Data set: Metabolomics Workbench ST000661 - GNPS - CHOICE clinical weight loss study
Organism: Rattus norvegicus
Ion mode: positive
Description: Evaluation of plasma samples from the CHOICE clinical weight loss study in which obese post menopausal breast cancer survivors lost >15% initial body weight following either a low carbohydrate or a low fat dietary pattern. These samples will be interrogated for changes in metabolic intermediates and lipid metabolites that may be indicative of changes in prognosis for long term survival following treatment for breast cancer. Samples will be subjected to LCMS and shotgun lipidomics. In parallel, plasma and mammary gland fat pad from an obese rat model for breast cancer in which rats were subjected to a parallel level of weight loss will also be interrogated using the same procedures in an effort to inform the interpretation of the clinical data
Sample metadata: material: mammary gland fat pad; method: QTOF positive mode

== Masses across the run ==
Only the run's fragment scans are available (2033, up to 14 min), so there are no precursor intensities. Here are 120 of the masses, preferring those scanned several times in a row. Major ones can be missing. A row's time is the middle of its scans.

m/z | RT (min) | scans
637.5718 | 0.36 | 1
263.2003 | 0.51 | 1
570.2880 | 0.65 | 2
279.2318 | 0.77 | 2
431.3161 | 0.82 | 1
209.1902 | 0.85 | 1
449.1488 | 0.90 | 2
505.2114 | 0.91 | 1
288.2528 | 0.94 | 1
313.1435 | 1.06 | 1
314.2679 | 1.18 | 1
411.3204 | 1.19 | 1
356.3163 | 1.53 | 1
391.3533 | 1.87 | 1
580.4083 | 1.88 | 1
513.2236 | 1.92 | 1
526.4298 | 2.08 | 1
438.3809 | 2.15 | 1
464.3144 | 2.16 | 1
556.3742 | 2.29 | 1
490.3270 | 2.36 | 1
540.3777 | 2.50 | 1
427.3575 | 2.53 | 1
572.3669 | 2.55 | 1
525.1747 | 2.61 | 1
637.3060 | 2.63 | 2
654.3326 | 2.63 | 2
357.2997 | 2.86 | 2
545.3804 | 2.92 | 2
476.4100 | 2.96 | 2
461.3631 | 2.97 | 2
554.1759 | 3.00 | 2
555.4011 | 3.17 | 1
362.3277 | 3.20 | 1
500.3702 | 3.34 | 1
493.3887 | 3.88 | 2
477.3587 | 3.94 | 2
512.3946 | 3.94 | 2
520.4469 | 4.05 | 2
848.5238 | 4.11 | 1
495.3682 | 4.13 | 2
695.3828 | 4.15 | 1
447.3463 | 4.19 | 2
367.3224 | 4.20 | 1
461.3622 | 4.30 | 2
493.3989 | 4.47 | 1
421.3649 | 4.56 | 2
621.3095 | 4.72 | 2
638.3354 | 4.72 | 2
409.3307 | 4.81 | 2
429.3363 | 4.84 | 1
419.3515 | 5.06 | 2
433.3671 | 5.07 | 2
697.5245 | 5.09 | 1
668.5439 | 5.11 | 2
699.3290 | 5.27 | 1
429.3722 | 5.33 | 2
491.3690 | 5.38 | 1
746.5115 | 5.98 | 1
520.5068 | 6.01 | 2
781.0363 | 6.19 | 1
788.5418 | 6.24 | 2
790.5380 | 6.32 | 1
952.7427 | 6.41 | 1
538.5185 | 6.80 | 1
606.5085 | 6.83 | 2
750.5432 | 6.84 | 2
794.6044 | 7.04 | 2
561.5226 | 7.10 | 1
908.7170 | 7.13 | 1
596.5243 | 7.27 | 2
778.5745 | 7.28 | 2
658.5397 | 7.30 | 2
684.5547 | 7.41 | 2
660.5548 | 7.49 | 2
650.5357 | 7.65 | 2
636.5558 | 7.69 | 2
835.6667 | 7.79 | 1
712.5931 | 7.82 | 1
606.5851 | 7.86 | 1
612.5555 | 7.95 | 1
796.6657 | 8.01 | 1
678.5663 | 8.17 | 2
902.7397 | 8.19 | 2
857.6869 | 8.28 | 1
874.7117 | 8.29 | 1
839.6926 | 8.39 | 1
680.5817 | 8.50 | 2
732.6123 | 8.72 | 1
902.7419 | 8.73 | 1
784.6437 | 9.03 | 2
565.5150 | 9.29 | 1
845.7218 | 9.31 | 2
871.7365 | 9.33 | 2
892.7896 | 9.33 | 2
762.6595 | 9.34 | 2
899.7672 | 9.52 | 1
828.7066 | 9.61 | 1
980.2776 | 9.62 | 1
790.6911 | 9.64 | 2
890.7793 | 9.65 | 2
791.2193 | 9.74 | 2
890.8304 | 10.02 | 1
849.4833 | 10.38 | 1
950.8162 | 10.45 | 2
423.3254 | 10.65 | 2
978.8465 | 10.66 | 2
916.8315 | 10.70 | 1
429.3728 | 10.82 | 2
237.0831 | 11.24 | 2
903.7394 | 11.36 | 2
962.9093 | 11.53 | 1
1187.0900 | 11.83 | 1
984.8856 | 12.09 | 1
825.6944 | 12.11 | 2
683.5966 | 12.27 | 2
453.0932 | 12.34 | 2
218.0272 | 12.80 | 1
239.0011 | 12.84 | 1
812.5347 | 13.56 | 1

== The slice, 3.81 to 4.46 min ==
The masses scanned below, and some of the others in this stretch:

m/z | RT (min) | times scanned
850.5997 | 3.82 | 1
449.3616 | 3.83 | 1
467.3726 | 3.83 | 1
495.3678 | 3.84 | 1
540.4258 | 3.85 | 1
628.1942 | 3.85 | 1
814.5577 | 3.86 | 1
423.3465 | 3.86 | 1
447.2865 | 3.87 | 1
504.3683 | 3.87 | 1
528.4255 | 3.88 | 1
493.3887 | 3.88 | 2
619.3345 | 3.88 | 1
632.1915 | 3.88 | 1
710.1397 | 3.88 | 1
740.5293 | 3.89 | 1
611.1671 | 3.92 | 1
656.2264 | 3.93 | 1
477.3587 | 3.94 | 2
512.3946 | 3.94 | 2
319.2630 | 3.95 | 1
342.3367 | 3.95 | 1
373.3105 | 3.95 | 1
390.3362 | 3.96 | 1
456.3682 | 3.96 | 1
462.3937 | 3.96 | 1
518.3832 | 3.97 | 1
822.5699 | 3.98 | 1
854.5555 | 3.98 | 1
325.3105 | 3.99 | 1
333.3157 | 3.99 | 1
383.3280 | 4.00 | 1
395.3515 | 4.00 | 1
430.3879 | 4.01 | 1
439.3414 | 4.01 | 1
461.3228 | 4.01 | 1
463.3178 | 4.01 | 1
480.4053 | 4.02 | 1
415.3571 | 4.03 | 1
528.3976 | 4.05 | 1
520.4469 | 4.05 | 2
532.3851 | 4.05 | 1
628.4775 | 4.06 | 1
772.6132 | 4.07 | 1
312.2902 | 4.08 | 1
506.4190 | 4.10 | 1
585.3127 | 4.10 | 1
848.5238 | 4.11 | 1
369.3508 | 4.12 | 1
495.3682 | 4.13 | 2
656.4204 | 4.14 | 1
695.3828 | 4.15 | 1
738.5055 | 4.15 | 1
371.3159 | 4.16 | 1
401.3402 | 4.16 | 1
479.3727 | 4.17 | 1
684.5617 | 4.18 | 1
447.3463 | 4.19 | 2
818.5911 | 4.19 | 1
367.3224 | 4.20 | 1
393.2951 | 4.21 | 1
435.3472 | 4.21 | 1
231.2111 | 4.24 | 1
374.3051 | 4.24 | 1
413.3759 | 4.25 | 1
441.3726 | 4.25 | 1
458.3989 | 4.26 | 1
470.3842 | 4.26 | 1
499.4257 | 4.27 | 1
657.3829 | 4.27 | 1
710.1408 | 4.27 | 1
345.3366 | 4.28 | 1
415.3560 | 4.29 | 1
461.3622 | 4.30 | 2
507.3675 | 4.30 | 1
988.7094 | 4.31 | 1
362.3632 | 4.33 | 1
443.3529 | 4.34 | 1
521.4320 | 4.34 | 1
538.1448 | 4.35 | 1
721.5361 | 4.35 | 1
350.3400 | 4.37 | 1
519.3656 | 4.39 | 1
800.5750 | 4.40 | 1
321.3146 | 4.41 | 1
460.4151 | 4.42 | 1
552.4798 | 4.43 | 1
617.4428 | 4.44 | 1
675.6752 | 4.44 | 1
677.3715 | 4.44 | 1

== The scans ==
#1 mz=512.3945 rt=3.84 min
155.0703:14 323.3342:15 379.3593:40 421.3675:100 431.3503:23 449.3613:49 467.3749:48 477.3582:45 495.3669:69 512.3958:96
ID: C29H54NO6+; most likely C29H50O6 as [M+NH4]+. No structure assigned. Estimated probability 0.87.
Annotated peaks:
  155.0703: C8H11O3+
  379.3593: C25H47O2+ loss of C4H7NO4
  421.3675: C27H49O3+ loss of C2H5NO3
  449.3613: C28H49O4+ loss of CH5NO2
  467.3749: C28H51O5+ loss of CH3NO
  477.3582: C29H49O5+ loss of H2O + NH3
  495.3669: C29H51O6+ loss of NH3
  512.3958: precursor

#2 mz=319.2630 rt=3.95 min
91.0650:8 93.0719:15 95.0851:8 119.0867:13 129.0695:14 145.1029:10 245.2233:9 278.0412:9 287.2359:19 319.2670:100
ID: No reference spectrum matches. Formula: undetermined. Low-mass fragments fit 119.0867 C9H11+, 95.0851 C7H11+.

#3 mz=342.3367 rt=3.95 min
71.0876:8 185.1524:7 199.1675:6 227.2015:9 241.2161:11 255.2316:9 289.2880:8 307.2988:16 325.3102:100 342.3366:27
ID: Composition C21H44NO2+; not identified further. Estimated probability 0.99.
Ranked candidates for C21H40O2 [M+NH4]+:
  10-[(1R,2S)-2-octylcyclopropyl]decanoic acid, CCCCCCCCC1CC1CCCCCCCCCC(=O)O, p=0.10
  none of these, p=0.90
Annotated peaks:
  227.2015: C14H27O2+ loss of C7H17N
  241.2161: C15H29O2+ loss of C6H15N
  255.2316: C16H31O2+ loss of C5H13N
  289.2880: C21H37+ loss of 2 H2O + NH3
  307.2988: C21H39O+ loss of H2O + NH3
  325.3102: C21H41O2+ loss of NH3
  342.3366: precursor

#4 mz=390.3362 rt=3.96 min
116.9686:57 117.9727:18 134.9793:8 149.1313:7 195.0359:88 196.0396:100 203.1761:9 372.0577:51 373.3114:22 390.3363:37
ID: Best ion formula, uncertain: C25H44NO2+. Much of the strong signal is not assigned to this ion.

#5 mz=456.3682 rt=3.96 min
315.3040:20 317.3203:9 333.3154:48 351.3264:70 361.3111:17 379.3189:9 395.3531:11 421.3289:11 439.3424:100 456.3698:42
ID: C26H50NO5+; most likely C26H46O5 as [M+NH4]+. No structure assigned. Estimated probability 0.99. Likely class: Fatty Acyls.
Ranked candidates for C26H46O5 [M+NH4]+:
  CCCCCCCCCCCCCCCCCC=C1CC(CO)(COC(C)=O)OC1=O, p=0.46
  none of these, p=0.54
Annotated peaks:
  315.3040: C23H39+
  317.3203: C23H41+ loss of C3H9NO5
  333.3154: C23H41O+ loss of C3H9NO4
  351.3264: C23H43O2+ loss of C3H7NO3
  361.3111: C24H41O2+
  395.3531: C25H47O3+ loss of CH3NO2
  439.3424: C26H47O5+ loss of NH3
  456.3698: precursor

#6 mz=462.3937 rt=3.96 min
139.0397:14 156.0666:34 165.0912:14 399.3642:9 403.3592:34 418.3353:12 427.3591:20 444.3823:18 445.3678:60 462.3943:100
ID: Composition C29H52NO3+; not identified further. Estimated probability 0.96.
Annotated peaks:
  139.0397: C7H7O3+
  156.0666: C7H10NO3+
  165.0912: C10H13O2+
  399.3642: C28H47O+ loss of CH5NO2
  403.3592: C27H47O2+ loss of C2H5NO
  418.3353: C26H44NO3+ loss of C3H8
  427.3591: C29H47O2+ loss of H2O + NH3
  444.3823: C29H50NO2+ loss of H2O
  445.3678: C29H49O3+ loss of NH3
  462.3943: precursor

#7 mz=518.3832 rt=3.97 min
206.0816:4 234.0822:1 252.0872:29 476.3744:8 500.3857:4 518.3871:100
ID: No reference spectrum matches. Tentative formulas, best first: C31H52NO5+, score 0.46. Precursor loses C2H2O to 476.3744.

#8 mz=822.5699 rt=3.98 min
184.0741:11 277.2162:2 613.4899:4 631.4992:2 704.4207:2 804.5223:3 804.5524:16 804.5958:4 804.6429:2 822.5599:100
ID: C46H81NO9P+; most likely C46H80NO9P as [M+H]+. No structure assigned. Estimated probability 0.88. Likely class: Glycerophospholipids.
Annotated peaks:
  184.0741: C5H15NO4P+
  277.2162: C18H29O2+
  804.5524: C46H79NO8P+ loss of H2O
  822.5599: precursor

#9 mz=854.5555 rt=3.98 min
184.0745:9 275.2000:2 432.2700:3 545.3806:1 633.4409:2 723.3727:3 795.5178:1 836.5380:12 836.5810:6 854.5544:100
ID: Best ion formula, uncertain: C46H81NO11P+.

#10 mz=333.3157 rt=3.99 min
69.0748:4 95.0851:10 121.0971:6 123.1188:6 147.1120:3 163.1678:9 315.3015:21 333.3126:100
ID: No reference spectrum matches. Formula: undetermined. Low-mass fragments fit 121.0971 C4H13N2O2+, 95.0851 C7H11+.

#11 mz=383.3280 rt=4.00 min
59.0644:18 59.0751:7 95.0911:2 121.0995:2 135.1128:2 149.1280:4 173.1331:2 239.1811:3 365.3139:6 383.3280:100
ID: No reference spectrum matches. Formula: undetermined. Low-mass fragments fit 173.1331 C13H17+, 149.1280 C6H17N2O2+, 135.1128 C5H15N2O2+.

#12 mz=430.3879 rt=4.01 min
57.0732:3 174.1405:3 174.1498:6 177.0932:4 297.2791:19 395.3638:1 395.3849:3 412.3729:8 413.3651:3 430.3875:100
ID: Best ion formula, uncertain: C25H52NO4+. Estimated probability 0.83.
Annotated peaks:
  174.1405: C13H18+•
  174.1498: C9H20NO2+
  297.2791: C19H37O2+ loss of C6H15NO2
  413.3651: C25H49O4+ loss of NH3
  430.3875: precursor

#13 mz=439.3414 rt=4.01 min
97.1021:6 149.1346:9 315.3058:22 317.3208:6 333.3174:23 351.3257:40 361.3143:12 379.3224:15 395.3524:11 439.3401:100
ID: Elutes with scan 5, and the two masses fit one molecule, C26H46O5, as [M+NH4]+ there and [M+H]+ here. So this ion is probably C26H47O5+.
Annotated peaks:
  97.1021: C7H13+
  315.3058: C23H39+ loss of C3H8O5
  317.3208: C23H41+ loss of C3H6O5
  333.3174: C23H41O+ loss of C3H6O4
  351.3257: C23H43O2+ loss of C3H4O3
  379.3224: C24H43O3+ loss of C2H4O2
  395.3524: C25H47O3+ loss of CO2
  439.3401: precursor

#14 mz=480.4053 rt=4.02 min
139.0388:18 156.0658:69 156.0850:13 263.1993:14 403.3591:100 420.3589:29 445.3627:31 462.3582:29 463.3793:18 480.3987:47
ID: Best ion formula, uncertain: C29H54NO4+. Estimated probability 0.56.
Annotated peaks:
  139.0388: C7H7O3+
  156.0658: C7H10NO3+
  403.3591: C27H47O2+ loss of C2H7NO2
  420.3589: C27H48O3+•
  463.3793: C29H51O4+ loss of NH3

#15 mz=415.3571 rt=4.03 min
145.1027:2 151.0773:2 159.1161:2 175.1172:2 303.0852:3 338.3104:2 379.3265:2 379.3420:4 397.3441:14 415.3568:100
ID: Best ion formula, uncertain: C28H47O2+.

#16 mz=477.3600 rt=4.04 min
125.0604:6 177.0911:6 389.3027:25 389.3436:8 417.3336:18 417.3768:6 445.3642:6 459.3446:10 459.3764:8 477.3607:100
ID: Best ion formula, uncertain: C29H49O5+. This scan alone may not settle the call.

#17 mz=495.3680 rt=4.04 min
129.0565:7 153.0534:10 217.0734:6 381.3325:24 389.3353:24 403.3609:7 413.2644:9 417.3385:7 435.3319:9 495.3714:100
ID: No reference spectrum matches. Formula: undetermined.

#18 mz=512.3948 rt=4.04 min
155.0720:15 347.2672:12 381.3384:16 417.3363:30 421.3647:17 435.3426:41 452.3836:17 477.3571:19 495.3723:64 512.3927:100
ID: C29H54NO6+; most likely C29H50O6 as [M+NH4]+. No structure assigned. This scan alone may not settle the call. Estimated probability 0.71.
Annotated peaks:
  381.3384: C24H45O3+ loss of C5H9NO3
  417.3363: C27H45O3+
  477.3571: C29H49O5+ loss of H2O + NH3
  495.3723: C29H51O6+ loss of NH3
  512.3927: precursor

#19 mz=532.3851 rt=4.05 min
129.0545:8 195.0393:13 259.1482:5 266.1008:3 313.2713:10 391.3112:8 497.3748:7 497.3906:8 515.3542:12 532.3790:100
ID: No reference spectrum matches. Formula: undetermined.

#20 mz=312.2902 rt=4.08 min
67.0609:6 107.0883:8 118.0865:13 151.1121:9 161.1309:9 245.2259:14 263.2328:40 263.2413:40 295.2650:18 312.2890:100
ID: Best ion formula, uncertain: C19H38NO2+.

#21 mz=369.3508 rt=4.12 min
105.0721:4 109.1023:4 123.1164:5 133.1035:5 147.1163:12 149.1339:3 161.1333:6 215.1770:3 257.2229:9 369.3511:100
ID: Best ion formula, uncertain: C27H45+. Estimated probability 0.87.
Annotated peaks:
  109.1023: C8H13+
  123.1164: C9H15+
  147.1163: C11H15+
  149.1339: C11H17+
  161.1333: C12H17+
  369.3511: precursor

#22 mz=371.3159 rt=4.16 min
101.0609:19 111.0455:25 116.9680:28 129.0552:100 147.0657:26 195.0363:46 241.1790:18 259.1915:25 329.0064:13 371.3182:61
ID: Likely Di(2-ethylhexyl) adipate, CCCCC(CC)COC(=O)CCCCC(=O)OCC(CC)CCCC (C22H42O4, [M+H]+). Estimated probability 0.74. Likely class: Fatty Acyls.
Ranked candidates for C22H42O4 [M+H]+:
  Di(2-ethylhexyl) adipate, CCCCC(CC)COC(=O)CCCCC(=O)OCC(CC)CCCC, p=0.74
  Dioctyl adipate, CCCCCCCCOC(=O)CCCCC(=O)OCCCCCCCC, p=0.05
  none of these, p=0.21
Annotated peaks:
  101.0609: C5H9O2+
  129.0552: C6H9O3+
  147.0657: C6H11O4+
  241.1790: C14H25O3+ (*C(=O)CCCCC(=O)OCC(CC)CCCC)
  259.1915: C14H27O4+ (*OC(=O)CCCCC(=O)OCC(CC)CCCC)
  371.3182: precursor

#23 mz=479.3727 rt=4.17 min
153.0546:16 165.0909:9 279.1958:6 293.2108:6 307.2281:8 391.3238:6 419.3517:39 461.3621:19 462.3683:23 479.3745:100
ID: C29H51O5+; most likely C29H50O5 as [M+H]+. No structure assigned. This scan alone may not settle the call. Estimated probability 0.86.
Annotated peaks:
  153.0546: C8H9O3+
  165.0909: C10H13O2+
  279.1958: C17H27O3+
  293.2108: C18H29O3+ loss of C11H22O2
  307.2281: C19H31O3+ loss of C10H20O2
  391.3238: C25H43O3+ loss of C4H8O2
  419.3517: C27H47O3+ loss of C2H4O2
  461.3621: C29H49O4+ loss of H2O
  479.3745: precursor

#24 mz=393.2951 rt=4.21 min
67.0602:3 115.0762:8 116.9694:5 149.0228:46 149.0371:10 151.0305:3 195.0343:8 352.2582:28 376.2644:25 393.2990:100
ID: Appears at about the same time as scan 22, and the two masses fit one molecule, C22H42O4, as [M+H]+ there and [M+Na]+ here. So this ion is probably C22H42NaO4+.

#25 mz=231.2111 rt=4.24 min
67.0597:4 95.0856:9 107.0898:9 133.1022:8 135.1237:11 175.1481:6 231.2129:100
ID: Best ion formula, uncertain: C17H27+.

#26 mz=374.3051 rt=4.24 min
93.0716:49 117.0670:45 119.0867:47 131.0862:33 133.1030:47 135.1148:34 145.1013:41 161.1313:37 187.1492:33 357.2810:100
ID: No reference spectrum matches. Formula: undetermined. Precursor loses NH3 to 357.2810. Low-mass fragments fit 145.1013 C11H13+, 131.0862 C10H11+, 119.0867 C9H11+.

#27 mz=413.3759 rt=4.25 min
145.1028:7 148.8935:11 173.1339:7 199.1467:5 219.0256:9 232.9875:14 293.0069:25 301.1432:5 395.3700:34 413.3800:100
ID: Best ion formula, uncertain: C29H49O+. This scan alone may not settle the call.

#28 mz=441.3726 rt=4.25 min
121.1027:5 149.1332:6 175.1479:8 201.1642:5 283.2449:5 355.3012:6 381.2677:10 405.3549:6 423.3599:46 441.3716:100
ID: Composition C30H49O2+; not identified further.

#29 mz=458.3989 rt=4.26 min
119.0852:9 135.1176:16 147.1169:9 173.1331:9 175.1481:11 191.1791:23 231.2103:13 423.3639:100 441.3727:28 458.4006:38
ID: C30H52NO2+; most likely C30H48O2 as [M+NH4]+. No structure assigned. Estimated probability 0.96.
Annotated peaks:
  119.0852: C9H11+
  135.1176: C10H15+
  147.1169: C11H15+
  173.1331: C13H17+
  175.1481: C13H19+
  191.1791: C14H23+
  231.2103: C17H27+
  423.3639: C30H47O+ loss of H2O + NH3
  441.3727: C30H49O2+ loss of NH3
  458.4006: precursor

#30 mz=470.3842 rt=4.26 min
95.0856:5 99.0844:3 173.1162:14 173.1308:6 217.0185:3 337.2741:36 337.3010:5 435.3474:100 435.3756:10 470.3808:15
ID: Fragments are those of a diacylglycerol. Mass fits DG 6:0_18:2, C27H48O5, as [M+NH4]+.
Annotated peaks:
  95.0856: C7H11+
  337.2741: C21H37O3+ loss of C6H15NO2
  435.3474: C27H47O4+ loss of H2O + NH3
  470.3808: precursor

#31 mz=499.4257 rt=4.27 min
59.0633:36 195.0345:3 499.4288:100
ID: Composition C32H55N2O2+; not identified further. This ion alone may not settle the call.

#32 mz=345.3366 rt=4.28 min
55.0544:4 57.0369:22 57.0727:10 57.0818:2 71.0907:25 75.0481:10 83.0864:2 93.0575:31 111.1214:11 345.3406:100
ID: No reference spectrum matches. Formula: undetermined. Low-mass fragments fit 83.0864 C6H11+, 55.0544 C4H7+.

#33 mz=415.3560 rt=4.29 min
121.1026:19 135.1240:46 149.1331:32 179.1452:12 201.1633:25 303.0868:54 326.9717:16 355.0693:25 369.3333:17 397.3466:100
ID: Best ion formula, uncertain: C28H47O2+.

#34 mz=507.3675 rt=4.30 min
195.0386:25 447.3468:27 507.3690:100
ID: Best ion formula, uncertain: C30H51O6+. This scan alone may not settle the call. Estimated probability 0.69.
Annotated peaks:
  447.3468: C28H47O4+ loss of C2H4O2
  507.3690: precursor

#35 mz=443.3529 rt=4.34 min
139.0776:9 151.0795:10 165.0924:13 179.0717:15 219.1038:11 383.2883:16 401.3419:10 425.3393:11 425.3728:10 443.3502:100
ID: Composition C29H47O3+; not identified further. This scan alone may not settle the call.

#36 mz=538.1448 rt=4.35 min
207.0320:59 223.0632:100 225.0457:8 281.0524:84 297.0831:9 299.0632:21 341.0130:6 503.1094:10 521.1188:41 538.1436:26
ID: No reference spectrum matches. Formula: undetermined. Precursor loses NH3 to 521.1188, H2O + NH3 to 503.1094.

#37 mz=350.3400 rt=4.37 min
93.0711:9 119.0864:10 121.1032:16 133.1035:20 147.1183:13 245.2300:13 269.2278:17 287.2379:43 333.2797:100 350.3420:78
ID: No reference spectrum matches. Formula: undetermined. Low-mass fragments fit 119.0864 C9H11+, 93.0711 C7H9+.

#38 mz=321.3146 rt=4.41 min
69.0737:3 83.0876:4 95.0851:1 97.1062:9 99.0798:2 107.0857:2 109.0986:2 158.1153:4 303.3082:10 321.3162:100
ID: Composition C22H41O+; not identified further. This ion alone may not settle the call.

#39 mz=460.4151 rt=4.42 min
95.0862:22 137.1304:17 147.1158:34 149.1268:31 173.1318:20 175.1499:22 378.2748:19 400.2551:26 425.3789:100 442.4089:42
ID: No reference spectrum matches. Formula: undetermined. Precursor loses H2O + NH3 to 425.3789. Low-mass fragments fit 95.0862 C7H11+.

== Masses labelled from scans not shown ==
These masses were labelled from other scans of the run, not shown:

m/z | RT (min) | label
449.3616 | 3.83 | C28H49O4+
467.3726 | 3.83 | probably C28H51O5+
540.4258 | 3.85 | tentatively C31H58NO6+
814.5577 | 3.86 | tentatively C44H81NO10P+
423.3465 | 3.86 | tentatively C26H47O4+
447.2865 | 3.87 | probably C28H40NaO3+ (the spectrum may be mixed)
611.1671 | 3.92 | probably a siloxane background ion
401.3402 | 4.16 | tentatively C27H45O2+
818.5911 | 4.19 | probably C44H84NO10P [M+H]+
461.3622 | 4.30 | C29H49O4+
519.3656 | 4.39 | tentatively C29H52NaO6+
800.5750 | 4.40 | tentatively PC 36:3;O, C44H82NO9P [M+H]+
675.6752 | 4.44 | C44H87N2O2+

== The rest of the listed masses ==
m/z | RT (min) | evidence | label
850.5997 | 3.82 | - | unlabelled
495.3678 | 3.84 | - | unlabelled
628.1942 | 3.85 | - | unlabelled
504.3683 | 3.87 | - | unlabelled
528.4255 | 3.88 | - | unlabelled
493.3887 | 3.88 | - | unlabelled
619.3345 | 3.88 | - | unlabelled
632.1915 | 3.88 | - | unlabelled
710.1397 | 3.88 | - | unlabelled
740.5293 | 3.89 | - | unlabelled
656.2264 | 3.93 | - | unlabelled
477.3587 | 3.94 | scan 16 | tentatively C29H49O5+
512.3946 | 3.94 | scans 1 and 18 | probably C29H50O6 [M+NH4]+
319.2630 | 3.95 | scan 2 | unlabelled
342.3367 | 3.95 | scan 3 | C21H44NO2+
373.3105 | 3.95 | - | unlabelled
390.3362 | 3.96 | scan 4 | tentatively C25H44NO2+ (the spectrum may be mixed)
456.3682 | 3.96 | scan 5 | probably C26H46O5 [M+NH4]+
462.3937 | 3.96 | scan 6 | C29H52NO3+
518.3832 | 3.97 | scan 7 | unlabelled
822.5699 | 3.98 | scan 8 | probably C46H80NO9P [M+H]+
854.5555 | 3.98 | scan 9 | tentatively C46H81NO11P+
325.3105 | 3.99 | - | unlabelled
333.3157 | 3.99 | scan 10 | unlabelled
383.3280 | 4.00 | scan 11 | unlabelled
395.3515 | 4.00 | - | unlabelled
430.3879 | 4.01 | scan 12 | tentatively C25H52NO4+
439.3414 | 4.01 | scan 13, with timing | probably [M+H]+ of the molecule that gives 456.3682 (C26H46O5)
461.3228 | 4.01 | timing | probably [M+Na]+ of the molecule that gives 456.3682 (C26H46O5)
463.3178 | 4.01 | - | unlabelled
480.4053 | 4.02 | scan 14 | tentatively C29H54NO4+
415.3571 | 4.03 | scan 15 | tentatively C28H47O2+
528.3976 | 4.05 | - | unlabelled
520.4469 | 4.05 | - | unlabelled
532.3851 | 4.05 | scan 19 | unlabelled
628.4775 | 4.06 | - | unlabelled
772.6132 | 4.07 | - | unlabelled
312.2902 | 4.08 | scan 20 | tentatively C19H38NO2+
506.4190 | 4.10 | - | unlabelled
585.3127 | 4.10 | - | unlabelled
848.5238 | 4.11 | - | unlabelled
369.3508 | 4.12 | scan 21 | tentatively C27H45+
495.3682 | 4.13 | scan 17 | unlabelled
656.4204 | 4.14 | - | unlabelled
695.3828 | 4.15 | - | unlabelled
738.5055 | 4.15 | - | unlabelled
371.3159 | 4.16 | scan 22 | likely Di(2-ethylhexyl) adipate, C22H42O4 [M+H]+, usually a lab contaminant
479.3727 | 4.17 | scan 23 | probably C29H50O5 [M+H]+
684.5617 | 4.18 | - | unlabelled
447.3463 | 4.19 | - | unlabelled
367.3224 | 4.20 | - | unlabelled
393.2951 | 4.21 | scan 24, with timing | probably [M+Na]+ of the molecule that gives 371.3159 (likely Di(2-ethylhexyl) adipate), usually a lab contaminant
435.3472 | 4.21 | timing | probably [M+H-H2O]+ of the molecule that gives 470.3842 (DG 6:0_18:2)
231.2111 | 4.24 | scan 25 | tentatively C17H27+
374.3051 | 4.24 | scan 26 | unlabelled
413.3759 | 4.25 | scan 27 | tentatively C29H49O+
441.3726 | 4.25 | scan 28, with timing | probably [M+H]+ of the molecule that gives 458.3989 (C30H48O2)
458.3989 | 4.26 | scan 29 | probably C30H48O2 [M+NH4]+
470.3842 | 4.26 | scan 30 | DG 6:0_18:2, C27H48O5 [M+NH4]+
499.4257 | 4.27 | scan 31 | probably C32H55N2O2+
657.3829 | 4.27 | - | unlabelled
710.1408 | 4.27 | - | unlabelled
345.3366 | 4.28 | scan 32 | unlabelled
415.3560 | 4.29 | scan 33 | tentatively C28H47O2+
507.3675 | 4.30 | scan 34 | tentatively C30H51O6+
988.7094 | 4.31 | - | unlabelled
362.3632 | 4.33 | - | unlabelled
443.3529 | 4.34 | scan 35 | probably C29H47O3+
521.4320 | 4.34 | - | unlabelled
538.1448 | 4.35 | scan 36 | unlabelled
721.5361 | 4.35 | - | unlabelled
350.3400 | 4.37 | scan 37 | unlabelled
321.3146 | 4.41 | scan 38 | probably C22H41O+
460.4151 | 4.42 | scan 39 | unlabelled
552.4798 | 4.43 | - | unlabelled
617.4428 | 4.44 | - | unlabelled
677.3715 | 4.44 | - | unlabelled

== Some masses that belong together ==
- At 3.96 min, 3 masses probably come from one molecule, C26H46O5: 456.3682 [M+NH4]+, 439.3414 [M+H]+ and 461.3228 [M+Na]+.
- At 4.16 min, 2 masses probably come from one molecule, likely Di(2-ethylhexyl) adipate (C22H42O4), usually a lab contaminant: 371.3159 [M+H]+ and 393.2951 [M+Na]+.
- At 4.26 min, 2 masses probably come from one molecule, C30H48O2: 458.3989 [M+NH4]+ and 441.3726 [M+H]+.
- At 4.26 min, 2 masses probably come from one molecule, DG 6:0_18:2 (C27H48O5): 470.3842 [M+NH4]+ and 435.3472 [M+H-H2O]+.